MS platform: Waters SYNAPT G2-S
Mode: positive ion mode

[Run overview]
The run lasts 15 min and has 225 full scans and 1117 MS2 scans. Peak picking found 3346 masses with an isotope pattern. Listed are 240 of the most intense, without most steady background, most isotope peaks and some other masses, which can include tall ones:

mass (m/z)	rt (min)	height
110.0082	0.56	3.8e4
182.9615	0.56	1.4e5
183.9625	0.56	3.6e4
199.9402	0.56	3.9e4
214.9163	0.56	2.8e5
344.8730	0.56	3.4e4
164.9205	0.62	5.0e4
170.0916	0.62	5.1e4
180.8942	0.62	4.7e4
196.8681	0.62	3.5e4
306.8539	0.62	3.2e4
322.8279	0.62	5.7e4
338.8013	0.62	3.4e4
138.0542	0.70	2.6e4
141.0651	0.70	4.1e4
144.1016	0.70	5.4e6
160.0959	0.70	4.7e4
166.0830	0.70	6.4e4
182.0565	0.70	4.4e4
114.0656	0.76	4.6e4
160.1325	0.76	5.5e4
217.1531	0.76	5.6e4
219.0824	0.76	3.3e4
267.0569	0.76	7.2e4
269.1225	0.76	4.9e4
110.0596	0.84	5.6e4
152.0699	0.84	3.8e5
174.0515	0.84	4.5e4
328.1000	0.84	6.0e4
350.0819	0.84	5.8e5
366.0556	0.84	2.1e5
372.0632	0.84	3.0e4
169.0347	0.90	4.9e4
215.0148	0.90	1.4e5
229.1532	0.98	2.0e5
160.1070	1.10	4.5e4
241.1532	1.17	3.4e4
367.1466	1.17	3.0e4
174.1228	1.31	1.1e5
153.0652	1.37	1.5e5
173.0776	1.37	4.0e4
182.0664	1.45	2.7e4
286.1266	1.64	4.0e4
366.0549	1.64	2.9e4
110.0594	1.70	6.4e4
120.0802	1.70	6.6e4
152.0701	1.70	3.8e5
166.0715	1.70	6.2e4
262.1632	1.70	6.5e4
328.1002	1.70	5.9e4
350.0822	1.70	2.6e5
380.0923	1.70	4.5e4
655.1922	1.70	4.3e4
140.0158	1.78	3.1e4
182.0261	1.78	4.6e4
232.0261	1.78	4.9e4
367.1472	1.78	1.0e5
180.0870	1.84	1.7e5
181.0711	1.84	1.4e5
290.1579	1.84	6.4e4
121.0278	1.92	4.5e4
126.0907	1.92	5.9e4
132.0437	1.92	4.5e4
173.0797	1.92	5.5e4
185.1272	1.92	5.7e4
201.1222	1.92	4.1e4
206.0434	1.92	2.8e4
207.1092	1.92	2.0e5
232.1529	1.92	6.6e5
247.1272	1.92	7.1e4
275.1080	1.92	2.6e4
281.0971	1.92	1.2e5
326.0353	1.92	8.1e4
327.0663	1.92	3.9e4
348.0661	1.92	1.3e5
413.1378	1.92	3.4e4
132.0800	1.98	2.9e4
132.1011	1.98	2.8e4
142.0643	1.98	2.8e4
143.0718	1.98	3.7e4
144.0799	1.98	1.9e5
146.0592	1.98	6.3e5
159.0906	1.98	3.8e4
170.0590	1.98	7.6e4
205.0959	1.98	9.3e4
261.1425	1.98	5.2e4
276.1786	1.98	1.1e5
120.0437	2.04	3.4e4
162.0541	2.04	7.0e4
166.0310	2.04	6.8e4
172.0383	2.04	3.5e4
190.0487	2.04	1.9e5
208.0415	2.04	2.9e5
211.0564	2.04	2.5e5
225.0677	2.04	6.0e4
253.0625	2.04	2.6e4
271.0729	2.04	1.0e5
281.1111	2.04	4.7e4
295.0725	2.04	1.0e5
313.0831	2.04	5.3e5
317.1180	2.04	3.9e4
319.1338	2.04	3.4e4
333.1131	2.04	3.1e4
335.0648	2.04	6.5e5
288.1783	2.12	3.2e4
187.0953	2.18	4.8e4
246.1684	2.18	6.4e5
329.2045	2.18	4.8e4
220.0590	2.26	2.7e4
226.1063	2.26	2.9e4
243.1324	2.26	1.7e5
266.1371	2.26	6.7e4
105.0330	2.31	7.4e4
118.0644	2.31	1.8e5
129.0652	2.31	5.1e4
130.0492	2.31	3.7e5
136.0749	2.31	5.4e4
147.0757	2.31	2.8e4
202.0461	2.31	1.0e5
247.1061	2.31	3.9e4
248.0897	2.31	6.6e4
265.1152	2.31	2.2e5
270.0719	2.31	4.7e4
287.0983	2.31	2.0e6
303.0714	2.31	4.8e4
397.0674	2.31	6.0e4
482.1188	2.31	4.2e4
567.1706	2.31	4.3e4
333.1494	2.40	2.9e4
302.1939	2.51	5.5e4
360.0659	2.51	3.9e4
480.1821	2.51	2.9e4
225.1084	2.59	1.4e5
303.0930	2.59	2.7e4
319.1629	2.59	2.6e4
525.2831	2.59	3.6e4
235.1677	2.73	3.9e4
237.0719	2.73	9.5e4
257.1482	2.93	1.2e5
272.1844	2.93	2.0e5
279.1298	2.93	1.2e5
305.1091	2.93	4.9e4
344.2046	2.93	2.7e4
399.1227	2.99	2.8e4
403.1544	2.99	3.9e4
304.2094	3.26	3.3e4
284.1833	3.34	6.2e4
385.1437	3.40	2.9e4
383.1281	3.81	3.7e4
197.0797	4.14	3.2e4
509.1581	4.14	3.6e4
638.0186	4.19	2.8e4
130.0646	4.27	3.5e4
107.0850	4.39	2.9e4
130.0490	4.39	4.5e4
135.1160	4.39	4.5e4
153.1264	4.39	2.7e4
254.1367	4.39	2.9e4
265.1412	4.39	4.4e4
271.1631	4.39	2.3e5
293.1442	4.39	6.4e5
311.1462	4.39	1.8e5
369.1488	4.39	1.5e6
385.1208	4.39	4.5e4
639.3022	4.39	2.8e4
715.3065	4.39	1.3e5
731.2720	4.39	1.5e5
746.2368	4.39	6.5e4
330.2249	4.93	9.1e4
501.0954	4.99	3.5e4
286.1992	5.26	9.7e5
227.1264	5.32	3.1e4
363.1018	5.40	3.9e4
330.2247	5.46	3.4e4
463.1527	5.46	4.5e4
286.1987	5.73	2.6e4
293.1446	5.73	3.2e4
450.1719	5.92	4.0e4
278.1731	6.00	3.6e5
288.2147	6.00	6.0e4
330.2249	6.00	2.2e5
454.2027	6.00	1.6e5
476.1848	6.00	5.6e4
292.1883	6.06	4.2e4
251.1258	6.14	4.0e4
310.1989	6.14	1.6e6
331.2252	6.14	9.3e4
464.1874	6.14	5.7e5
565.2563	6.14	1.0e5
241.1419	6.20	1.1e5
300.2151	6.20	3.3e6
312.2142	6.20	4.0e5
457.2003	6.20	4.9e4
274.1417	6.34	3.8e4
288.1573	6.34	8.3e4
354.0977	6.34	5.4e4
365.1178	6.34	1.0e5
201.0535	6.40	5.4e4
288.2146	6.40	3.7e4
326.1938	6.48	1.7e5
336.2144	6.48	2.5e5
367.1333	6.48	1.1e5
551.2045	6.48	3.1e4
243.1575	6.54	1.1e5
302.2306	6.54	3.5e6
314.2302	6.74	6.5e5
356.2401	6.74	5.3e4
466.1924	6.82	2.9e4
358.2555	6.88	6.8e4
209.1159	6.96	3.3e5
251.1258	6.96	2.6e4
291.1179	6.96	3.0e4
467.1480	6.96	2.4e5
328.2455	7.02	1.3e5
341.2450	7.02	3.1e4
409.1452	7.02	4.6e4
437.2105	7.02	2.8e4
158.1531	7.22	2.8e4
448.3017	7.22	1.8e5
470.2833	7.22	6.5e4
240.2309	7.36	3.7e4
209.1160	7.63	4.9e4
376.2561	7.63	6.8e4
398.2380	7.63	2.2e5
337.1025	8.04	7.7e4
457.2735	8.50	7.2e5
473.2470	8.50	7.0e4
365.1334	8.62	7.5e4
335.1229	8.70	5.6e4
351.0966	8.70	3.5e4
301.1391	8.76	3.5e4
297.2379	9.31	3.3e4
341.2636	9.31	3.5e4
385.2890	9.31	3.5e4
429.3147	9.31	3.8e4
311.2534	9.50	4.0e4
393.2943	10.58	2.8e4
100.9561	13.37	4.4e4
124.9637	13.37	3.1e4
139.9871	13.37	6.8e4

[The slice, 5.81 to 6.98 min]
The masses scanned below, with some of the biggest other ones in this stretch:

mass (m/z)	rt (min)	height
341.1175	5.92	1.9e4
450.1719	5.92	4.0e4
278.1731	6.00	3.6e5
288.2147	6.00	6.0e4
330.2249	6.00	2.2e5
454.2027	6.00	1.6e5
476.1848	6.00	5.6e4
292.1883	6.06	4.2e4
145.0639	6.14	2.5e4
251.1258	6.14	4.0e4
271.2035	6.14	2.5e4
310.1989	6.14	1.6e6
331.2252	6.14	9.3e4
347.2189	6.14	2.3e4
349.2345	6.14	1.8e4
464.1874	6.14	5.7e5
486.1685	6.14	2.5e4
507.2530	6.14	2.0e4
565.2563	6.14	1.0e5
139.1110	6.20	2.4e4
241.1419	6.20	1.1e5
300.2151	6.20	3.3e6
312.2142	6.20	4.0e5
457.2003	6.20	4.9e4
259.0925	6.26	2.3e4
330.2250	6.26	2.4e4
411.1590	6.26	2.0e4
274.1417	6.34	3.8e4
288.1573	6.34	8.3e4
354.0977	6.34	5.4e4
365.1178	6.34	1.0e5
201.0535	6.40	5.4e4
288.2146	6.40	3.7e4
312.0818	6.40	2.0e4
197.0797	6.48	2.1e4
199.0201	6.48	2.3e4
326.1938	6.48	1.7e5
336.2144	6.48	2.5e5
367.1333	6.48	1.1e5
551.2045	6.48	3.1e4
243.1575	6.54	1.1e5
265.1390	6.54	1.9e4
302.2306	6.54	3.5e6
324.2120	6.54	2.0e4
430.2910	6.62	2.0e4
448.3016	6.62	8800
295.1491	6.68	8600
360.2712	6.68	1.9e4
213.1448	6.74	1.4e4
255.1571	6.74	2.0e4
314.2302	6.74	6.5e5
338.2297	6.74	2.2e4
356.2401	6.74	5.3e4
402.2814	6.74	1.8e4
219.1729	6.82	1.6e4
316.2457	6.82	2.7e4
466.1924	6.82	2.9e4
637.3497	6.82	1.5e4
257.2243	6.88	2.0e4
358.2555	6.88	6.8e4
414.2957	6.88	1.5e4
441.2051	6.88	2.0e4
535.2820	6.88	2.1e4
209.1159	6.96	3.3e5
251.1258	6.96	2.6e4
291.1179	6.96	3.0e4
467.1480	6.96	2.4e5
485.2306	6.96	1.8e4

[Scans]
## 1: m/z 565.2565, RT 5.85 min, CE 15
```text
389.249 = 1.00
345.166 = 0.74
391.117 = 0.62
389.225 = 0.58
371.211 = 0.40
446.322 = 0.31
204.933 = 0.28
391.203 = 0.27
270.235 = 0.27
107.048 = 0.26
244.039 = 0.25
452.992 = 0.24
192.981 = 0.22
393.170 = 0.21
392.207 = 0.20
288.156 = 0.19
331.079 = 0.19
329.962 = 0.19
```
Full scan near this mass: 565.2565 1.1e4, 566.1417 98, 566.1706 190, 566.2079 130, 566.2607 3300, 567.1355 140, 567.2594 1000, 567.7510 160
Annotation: Losses from the precursor: C6H8O6 to 389.225. The ion is C27H42NaO11+. A better scan would help confirm this.

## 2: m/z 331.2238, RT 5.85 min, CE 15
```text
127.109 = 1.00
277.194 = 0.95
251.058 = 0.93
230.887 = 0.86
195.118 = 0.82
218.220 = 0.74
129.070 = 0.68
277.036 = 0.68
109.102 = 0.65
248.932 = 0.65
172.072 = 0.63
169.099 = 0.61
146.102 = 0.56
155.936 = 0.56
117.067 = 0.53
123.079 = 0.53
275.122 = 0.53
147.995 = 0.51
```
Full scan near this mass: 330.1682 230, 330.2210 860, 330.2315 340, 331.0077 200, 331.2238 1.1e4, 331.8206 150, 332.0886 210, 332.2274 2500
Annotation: Losses from the precursor: 3 H2O to 277.194. The ion is C21H31O3+. A better scan would help confirm this. Some main peaks are unassigned, so the spectrum may be mixed.

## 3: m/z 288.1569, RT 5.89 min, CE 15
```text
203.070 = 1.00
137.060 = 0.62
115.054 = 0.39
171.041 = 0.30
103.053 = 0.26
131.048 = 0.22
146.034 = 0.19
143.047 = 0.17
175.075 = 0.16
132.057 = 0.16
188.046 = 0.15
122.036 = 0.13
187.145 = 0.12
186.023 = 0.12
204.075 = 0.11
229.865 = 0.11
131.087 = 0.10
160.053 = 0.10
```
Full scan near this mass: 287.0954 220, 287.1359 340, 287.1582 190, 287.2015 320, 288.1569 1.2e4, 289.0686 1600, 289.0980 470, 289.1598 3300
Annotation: Peaks explained: 203.070 C12H11O3+, 175.075 C11H11O2+, 137.060 C8H9O2+, 131.048 C9H7O+, 115.054 C9H7+, 103.053 C8H7+. Best ion formula, uncertain: C17H22NO3+.

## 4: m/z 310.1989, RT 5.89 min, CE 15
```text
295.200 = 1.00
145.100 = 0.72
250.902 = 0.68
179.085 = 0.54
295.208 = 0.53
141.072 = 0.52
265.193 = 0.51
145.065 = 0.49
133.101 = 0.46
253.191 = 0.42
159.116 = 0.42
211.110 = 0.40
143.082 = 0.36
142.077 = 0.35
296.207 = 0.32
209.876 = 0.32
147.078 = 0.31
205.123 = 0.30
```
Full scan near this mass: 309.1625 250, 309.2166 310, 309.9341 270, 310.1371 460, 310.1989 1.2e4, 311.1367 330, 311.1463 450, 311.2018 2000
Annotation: The ion is C17H28NO4+. A better scan would help confirm this. Some main peaks are unassigned, so the spectrum may be mixed.

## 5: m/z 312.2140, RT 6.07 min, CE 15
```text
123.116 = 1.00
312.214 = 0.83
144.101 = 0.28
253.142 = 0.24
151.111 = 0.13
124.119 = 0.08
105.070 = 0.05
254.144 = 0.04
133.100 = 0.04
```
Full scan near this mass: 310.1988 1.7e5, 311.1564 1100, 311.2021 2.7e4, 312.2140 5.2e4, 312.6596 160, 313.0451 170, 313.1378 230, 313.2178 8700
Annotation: Fragment formulas: 253.142 C14H21O4+, 151.111 C10H15O+, 144.101 C7H14NO2+, 123.116 C9H15+. The ion is C17H30NO4+.
Possible structures for C17H29NO4 [M+H]+ (probability): CC(C)=CCCC(C)=CC(=O)OC(CC(=O)[O-])C[N+](C)(C)C (23%) | none of these (77%)

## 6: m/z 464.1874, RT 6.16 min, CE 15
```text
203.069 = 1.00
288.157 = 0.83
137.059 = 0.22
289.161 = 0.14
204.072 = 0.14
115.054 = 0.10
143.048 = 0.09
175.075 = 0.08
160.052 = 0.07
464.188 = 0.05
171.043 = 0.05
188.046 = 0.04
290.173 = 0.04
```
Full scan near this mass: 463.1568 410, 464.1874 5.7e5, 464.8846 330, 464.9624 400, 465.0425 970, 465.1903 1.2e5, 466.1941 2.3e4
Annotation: The ion is C23H30NO9+. Class: Organooxygen compounds.

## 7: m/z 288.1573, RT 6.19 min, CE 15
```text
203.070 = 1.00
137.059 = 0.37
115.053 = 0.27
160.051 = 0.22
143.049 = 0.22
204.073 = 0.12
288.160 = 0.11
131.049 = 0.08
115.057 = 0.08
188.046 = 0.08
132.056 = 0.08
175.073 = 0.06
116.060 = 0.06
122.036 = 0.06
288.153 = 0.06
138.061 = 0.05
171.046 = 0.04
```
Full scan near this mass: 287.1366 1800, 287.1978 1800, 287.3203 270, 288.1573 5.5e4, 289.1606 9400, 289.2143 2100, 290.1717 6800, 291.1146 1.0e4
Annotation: Assigned ions: 203.070 C12H11O3+, 137.059 C8H9O2+, 115.053 C9H7+. The ion is C17H22NO3+. Class: Phenols.

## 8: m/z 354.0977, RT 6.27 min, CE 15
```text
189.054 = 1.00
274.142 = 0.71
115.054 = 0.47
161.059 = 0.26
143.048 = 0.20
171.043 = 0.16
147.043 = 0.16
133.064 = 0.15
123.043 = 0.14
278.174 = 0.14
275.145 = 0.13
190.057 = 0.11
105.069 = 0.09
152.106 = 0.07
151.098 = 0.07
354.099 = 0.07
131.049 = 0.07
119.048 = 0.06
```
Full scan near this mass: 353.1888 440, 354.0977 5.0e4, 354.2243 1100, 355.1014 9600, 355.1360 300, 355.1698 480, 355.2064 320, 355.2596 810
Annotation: Likely formula C16H19NO6S ([M+H]+, ion C16H20NO6S+).
Possible structures for C16H19NO6S [M+H]+ (probability): O=C(C=CC=Cc1ccc(O)c(OS(=O)(=O)O)c1)N1CCCCC1 (in silico) (8%) | O=C(C=CC=Cc1ccc(OS(=O)(=O)O)c(O)c1)N1CCCCC1 (in silico) (7%) | none of these (85%)

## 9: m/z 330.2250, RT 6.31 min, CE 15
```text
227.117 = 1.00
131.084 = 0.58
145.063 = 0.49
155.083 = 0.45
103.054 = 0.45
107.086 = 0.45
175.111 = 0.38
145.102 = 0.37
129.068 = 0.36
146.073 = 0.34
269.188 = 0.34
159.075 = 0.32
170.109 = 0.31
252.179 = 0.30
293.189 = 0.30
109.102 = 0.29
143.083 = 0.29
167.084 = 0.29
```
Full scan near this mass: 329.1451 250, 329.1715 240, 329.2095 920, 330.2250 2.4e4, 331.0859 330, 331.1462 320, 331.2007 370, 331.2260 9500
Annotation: Losses from the precursor: C6H6 to 252.179. Best ion formula, uncertain: C17H32NO5+. A better scan would help confirm this. Some main peaks are unassigned, so the spectrum may be mixed.

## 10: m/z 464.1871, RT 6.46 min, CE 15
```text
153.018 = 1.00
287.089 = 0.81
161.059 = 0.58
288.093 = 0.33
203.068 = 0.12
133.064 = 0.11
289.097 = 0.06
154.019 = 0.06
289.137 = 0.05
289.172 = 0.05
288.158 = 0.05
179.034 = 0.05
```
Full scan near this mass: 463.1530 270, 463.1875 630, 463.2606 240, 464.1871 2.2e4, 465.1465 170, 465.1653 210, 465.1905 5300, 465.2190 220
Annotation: Best ion formula, uncertain: C23H30NO9+. A better scan would help confirm this.

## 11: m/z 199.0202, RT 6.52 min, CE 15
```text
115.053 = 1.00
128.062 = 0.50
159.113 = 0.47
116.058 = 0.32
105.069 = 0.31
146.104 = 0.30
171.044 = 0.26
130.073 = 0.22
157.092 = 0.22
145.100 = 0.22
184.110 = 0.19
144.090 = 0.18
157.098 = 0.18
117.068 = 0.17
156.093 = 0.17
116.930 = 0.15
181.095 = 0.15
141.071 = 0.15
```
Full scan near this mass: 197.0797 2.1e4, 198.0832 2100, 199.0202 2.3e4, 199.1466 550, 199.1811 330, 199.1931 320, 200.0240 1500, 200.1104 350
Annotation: No annotation.

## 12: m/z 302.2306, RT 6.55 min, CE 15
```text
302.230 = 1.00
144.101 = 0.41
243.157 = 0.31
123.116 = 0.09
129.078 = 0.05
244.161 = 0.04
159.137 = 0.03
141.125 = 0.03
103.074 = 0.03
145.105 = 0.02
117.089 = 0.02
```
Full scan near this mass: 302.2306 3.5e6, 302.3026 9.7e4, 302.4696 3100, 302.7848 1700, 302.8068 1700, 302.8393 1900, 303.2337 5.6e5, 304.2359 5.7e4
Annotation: Losses from the precursor: C3H9N to 243.157. Peaks explained: 243.157 C13H23O4+, 144.101 C7H14NO2+. Likely the lipid CAR 9:0 (C16H31NO4, [M+H]+).

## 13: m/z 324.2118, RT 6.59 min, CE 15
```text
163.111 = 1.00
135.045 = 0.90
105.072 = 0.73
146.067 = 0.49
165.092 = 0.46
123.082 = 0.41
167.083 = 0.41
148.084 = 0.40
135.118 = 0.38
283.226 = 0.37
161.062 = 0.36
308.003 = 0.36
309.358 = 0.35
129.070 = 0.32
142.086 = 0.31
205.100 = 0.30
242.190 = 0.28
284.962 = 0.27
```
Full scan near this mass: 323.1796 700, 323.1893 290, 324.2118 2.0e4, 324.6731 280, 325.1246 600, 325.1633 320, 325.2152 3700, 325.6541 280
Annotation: Appears at about the same time as scan 12, and together they fit one molecule, C16H31NO4, as [M+H]+ there and [M+Na]+ here. The ion is then C16H31NNaO4+.

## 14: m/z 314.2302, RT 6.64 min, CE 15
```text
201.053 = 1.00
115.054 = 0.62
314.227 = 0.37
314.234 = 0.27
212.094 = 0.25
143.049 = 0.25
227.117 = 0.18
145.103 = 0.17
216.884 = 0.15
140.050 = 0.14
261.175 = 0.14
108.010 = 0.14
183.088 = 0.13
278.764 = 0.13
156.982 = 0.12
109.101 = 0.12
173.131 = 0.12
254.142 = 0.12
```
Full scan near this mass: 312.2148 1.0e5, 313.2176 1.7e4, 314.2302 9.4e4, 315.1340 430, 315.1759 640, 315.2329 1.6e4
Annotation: Best ion formula, uncertain: C17H32NO4+. A better scan would help confirm this. Some main peaks are unassigned, so the spectrum may be mixed.

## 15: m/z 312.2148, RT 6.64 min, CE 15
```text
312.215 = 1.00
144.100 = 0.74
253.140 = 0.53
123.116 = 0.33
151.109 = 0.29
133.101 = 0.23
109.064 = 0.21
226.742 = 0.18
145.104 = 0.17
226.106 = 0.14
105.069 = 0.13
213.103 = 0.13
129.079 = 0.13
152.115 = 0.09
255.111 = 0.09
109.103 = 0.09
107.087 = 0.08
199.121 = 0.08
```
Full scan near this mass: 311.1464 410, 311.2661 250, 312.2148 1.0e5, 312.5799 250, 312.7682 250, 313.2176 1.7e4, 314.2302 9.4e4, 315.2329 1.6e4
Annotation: Losses from the precursor: C3H9N to 253.140. Best ion formula, uncertain: C17H30NO4+. A better scan would help confirm this.

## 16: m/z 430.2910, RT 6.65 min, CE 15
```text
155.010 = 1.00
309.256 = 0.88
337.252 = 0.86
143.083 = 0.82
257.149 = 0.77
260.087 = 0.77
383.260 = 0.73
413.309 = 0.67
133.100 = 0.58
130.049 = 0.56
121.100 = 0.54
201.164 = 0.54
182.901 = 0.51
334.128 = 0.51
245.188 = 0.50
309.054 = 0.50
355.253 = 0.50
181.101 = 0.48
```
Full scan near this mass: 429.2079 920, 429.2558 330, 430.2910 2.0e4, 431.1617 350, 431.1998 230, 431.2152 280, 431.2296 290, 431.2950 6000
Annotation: Best ion formula, uncertain: C26H40NO4+. A better scan would help confirm this. Some main peaks are unassigned, so the spectrum may be mixed.

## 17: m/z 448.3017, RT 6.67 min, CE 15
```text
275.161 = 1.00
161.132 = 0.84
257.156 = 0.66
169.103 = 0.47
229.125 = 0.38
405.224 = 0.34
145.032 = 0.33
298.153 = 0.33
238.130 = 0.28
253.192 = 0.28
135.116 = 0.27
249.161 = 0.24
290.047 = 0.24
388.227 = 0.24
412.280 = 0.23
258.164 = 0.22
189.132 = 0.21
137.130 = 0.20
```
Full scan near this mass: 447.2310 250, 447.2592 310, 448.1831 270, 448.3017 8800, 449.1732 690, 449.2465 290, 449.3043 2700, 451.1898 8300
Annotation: Losses from the precursor: 2 H2O to 412.280. Best ion formula, uncertain: C26H42NO5+. A better scan would help confirm this. Some main peaks are unassigned, so the spectrum may be mixed.

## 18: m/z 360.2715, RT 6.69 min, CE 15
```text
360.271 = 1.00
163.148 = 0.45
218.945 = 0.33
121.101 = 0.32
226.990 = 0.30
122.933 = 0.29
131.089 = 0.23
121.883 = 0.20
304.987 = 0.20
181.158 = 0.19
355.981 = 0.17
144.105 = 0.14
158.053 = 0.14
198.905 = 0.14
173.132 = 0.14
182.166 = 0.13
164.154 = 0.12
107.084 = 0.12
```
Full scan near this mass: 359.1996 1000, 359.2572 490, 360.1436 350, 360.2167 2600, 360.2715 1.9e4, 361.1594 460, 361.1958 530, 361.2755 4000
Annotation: Fragments with one fitting formula: 163.148 C12H19+.

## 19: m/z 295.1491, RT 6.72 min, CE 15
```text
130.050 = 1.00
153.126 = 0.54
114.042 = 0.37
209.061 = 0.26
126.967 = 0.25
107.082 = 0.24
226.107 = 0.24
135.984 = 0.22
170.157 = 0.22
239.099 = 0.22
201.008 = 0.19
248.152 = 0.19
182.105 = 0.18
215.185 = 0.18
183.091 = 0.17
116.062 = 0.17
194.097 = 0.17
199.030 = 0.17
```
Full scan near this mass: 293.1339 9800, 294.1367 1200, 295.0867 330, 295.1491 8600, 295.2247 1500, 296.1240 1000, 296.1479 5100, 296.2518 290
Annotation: Losses from the precursor: HPO3 to 215.185. Fragments with one fitting formula: 130.050 C5H8NO3+.

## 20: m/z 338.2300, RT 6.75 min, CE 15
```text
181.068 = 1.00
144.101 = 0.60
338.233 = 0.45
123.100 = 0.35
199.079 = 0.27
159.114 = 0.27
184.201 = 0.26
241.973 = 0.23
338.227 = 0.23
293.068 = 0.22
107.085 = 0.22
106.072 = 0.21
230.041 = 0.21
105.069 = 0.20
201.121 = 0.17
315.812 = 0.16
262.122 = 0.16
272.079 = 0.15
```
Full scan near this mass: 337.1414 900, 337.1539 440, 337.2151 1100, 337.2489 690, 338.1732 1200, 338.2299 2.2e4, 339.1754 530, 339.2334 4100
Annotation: Best ion formula, uncertain: C19H32NO4+. A better scan would help confirm this. Some main peaks are unassigned, so the spectrum may be mixed.

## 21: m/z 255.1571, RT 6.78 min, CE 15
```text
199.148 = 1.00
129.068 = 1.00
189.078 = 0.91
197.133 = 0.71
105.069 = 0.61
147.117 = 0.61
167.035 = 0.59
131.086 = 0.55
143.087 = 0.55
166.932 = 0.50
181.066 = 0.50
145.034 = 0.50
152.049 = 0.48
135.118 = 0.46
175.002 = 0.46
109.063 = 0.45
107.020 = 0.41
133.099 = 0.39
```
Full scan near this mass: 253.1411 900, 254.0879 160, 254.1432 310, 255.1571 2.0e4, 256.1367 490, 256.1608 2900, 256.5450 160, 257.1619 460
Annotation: Best ion formula, uncertain: C14H23O4+. A better scan would help confirm this. Some main peaks are unassigned, so the spectrum may be mixed.

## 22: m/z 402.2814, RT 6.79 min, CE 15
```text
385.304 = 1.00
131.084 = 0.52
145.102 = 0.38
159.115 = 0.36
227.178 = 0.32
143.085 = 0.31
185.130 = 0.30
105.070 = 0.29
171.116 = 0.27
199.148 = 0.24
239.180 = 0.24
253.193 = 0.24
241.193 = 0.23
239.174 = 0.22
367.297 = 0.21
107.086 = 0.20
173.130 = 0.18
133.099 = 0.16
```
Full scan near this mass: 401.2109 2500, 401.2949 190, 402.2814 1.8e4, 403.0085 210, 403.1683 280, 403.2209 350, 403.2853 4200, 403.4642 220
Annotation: Fragments with one fitting formula: 145.102 C11H13+, 107.086 C8H11+.

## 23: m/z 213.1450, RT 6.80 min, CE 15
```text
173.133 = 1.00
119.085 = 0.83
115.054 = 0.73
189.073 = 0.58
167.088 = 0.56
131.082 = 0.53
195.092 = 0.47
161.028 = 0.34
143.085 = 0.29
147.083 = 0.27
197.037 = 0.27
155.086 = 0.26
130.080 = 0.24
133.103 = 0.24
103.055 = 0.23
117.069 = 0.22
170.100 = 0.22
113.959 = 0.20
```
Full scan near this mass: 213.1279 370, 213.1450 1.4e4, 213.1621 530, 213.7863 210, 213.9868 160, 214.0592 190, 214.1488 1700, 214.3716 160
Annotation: Unknown.

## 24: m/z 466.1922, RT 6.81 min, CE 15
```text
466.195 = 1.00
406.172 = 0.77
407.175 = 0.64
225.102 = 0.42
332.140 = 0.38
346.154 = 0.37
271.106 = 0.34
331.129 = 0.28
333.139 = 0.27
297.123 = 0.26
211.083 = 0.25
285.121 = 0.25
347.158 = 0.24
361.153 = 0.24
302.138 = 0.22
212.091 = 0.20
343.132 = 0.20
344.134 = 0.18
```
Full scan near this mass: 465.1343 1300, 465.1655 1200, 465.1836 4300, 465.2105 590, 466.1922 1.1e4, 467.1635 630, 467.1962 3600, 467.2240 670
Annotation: Losses from the precursor: C2H4O2 to 406.172.

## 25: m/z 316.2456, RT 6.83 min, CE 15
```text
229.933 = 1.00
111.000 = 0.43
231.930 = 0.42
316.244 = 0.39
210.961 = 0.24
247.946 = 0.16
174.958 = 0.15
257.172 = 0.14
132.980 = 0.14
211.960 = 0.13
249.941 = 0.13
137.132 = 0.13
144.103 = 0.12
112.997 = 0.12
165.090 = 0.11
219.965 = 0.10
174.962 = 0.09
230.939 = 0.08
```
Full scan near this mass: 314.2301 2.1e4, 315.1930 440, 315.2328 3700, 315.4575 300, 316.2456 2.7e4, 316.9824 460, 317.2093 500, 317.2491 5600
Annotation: Losses from the precursor: C3H9N to 257.172. Fragment formulas: 165.090 C10H13O2+, 144.103 C7H14NO2+, 137.132 C10H17+. Best ion formula, uncertain: C17H34NO4+. Some main peaks are unassigned, so the spectrum may be mixed.

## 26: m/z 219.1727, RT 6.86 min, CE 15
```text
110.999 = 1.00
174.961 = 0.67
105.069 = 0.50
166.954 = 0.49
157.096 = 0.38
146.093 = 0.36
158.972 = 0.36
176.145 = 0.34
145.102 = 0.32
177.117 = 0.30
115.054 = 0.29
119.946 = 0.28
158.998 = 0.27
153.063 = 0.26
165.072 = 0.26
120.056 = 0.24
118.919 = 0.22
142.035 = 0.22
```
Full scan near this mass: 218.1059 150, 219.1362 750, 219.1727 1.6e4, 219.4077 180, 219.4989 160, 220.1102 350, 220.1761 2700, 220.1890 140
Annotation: Best ion formula, uncertain: C15H23O+. A better scan would help confirm this. Some main peaks are unassigned, so the spectrum may be mixed.

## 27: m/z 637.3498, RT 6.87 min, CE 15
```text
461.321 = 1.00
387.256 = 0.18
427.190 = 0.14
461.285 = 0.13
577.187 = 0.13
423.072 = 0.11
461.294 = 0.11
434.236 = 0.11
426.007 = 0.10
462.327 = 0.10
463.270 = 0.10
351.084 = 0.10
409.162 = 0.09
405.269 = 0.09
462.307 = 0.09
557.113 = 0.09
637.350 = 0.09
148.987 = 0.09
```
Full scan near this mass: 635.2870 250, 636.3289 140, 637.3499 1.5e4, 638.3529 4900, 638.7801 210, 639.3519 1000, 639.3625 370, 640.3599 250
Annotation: Losses from the precursor: C6H8O6 to 461.321. Best ion formula, uncertain: C32H54NaO11+. A better scan would help confirm this.

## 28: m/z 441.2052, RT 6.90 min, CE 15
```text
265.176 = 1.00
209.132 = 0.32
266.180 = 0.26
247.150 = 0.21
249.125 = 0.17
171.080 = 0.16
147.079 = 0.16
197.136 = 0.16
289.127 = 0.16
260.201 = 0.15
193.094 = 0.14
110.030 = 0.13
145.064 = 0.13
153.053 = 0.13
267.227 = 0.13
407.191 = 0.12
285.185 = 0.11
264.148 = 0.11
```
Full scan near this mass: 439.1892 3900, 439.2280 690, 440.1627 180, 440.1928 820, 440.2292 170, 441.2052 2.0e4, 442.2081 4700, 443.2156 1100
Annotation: Losses from the precursor: C6H8O6 to 265.176. Likely formula C20H34O9 ([M+Na]+, ion C20H34NaO9+). A better scan would help confirm this.

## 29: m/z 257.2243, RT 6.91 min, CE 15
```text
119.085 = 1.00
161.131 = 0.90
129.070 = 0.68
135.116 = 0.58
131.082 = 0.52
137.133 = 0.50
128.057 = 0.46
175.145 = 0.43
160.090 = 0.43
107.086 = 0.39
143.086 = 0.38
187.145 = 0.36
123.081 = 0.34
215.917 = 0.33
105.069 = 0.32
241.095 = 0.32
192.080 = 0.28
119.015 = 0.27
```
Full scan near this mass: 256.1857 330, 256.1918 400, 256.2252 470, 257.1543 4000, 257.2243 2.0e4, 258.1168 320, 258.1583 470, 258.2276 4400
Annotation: The ion is C19H29+. A better scan would help confirm this. Some main peaks are unassigned, so the spectrum may be mixed.

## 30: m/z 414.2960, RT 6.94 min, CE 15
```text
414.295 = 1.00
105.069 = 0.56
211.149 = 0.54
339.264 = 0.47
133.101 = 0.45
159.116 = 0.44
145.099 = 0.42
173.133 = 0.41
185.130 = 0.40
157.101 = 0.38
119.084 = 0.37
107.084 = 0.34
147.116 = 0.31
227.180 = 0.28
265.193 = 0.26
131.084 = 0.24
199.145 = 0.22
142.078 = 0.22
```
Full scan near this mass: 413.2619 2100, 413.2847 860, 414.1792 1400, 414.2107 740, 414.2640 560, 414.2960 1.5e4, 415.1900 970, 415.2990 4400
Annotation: Losses from the precursor: C2H5NO2 to 339.264. Fragments with one fitting formula: 173.133 C13H17+. Candidate ion formulas, none certain: C21H40N3O5+ 0.18.

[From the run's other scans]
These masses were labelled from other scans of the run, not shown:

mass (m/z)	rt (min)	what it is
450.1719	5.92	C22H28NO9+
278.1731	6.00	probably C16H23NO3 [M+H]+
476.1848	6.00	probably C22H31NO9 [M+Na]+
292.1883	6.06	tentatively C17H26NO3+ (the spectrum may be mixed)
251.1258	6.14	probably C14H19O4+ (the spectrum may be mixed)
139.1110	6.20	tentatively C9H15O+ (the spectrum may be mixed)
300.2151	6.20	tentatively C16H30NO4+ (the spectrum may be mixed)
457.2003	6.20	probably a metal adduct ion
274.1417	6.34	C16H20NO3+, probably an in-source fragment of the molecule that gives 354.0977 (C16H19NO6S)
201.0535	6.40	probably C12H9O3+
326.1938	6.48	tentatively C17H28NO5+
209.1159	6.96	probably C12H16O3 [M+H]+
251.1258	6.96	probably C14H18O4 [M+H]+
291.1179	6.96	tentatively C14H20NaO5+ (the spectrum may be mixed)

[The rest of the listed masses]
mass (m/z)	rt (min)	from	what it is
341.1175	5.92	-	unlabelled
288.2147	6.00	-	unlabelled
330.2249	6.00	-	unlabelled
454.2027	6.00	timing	probably [M+H]+ of the molecule that gives 476.1848 (C22H31NO9)
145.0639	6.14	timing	probably an in-source fragment of the molecule that gives 310.1989 (C17H28NO4+)
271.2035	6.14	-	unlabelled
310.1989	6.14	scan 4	probably C17H28NO4+ (the spectrum may be mixed)
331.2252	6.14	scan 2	probably C21H31O3+ (the spectrum may be mixed)
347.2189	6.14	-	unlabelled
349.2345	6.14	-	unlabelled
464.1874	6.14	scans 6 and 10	C23H30NO9+
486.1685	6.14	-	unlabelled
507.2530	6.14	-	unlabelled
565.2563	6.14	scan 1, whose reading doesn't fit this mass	unlabelled
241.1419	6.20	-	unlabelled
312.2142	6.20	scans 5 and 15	C17H30NO4+
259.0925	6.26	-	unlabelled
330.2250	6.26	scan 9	tentatively C17H32NO5+ (the spectrum may be mixed)
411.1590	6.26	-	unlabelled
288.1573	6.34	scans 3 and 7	tentatively C17H22NO3+
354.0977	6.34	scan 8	probably C16H19NO6S [M+H]+
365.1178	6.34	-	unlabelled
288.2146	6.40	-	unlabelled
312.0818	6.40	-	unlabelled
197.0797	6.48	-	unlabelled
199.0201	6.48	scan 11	unlabelled
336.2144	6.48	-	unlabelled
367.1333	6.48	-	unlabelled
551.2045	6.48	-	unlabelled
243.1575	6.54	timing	probably an in-source fragment of the molecule that gives 302.2306 (likely CAR 9:0)
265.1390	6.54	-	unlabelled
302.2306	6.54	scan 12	likely CAR 9:0, C16H31NO4 [M+H]+
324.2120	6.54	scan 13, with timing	probably [M+Na]+ of the molecule that gives 302.2306 (likely CAR 9:0)
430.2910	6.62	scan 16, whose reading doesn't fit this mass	unlabelled
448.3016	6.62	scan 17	tentatively C26H42NO5+ (the spectrum may be mixed)
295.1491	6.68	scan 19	unlabelled
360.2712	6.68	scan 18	unlabelled
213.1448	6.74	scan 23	unlabelled
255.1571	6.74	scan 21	tentatively C14H23O4+ (the spectrum may be mixed)
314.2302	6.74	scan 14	tentatively C17H32NO4+ (the spectrum may be mixed)
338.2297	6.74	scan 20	tentatively C19H32NO4+ (the spectrum may be mixed)
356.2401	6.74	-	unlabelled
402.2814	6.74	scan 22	unlabelled
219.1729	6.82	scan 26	tentatively C15H23O+ (the spectrum may be mixed)
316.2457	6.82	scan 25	tentatively C17H34NO4+ (the spectrum may be mixed)
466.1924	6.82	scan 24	unlabelled
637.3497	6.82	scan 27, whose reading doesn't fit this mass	unlabelled
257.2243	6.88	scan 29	probably C19H29+ (the spectrum may be mixed)
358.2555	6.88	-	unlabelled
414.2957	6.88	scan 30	unlabelled
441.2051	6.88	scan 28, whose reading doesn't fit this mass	unlabelled
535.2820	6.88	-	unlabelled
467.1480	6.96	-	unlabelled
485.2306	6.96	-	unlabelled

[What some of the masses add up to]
- At 6.00 min, 2 masses probably come from one molecule, C22H31NO9: 476.1848 [M+Na]+ and 454.2027 [M+H]+.
- At 6.34 min, 2 masses probably come from one molecule, C16H19NO6S: 354.0977 [M+H]+ and 274.1417 fragment.
- At 6.54 min, 3 masses probably come from one molecule, likely CAR 9:0 (C16H31NO4): 302.2306 [M+H]+, 324.2120 [M+Na]+ and 243.1575 fragment.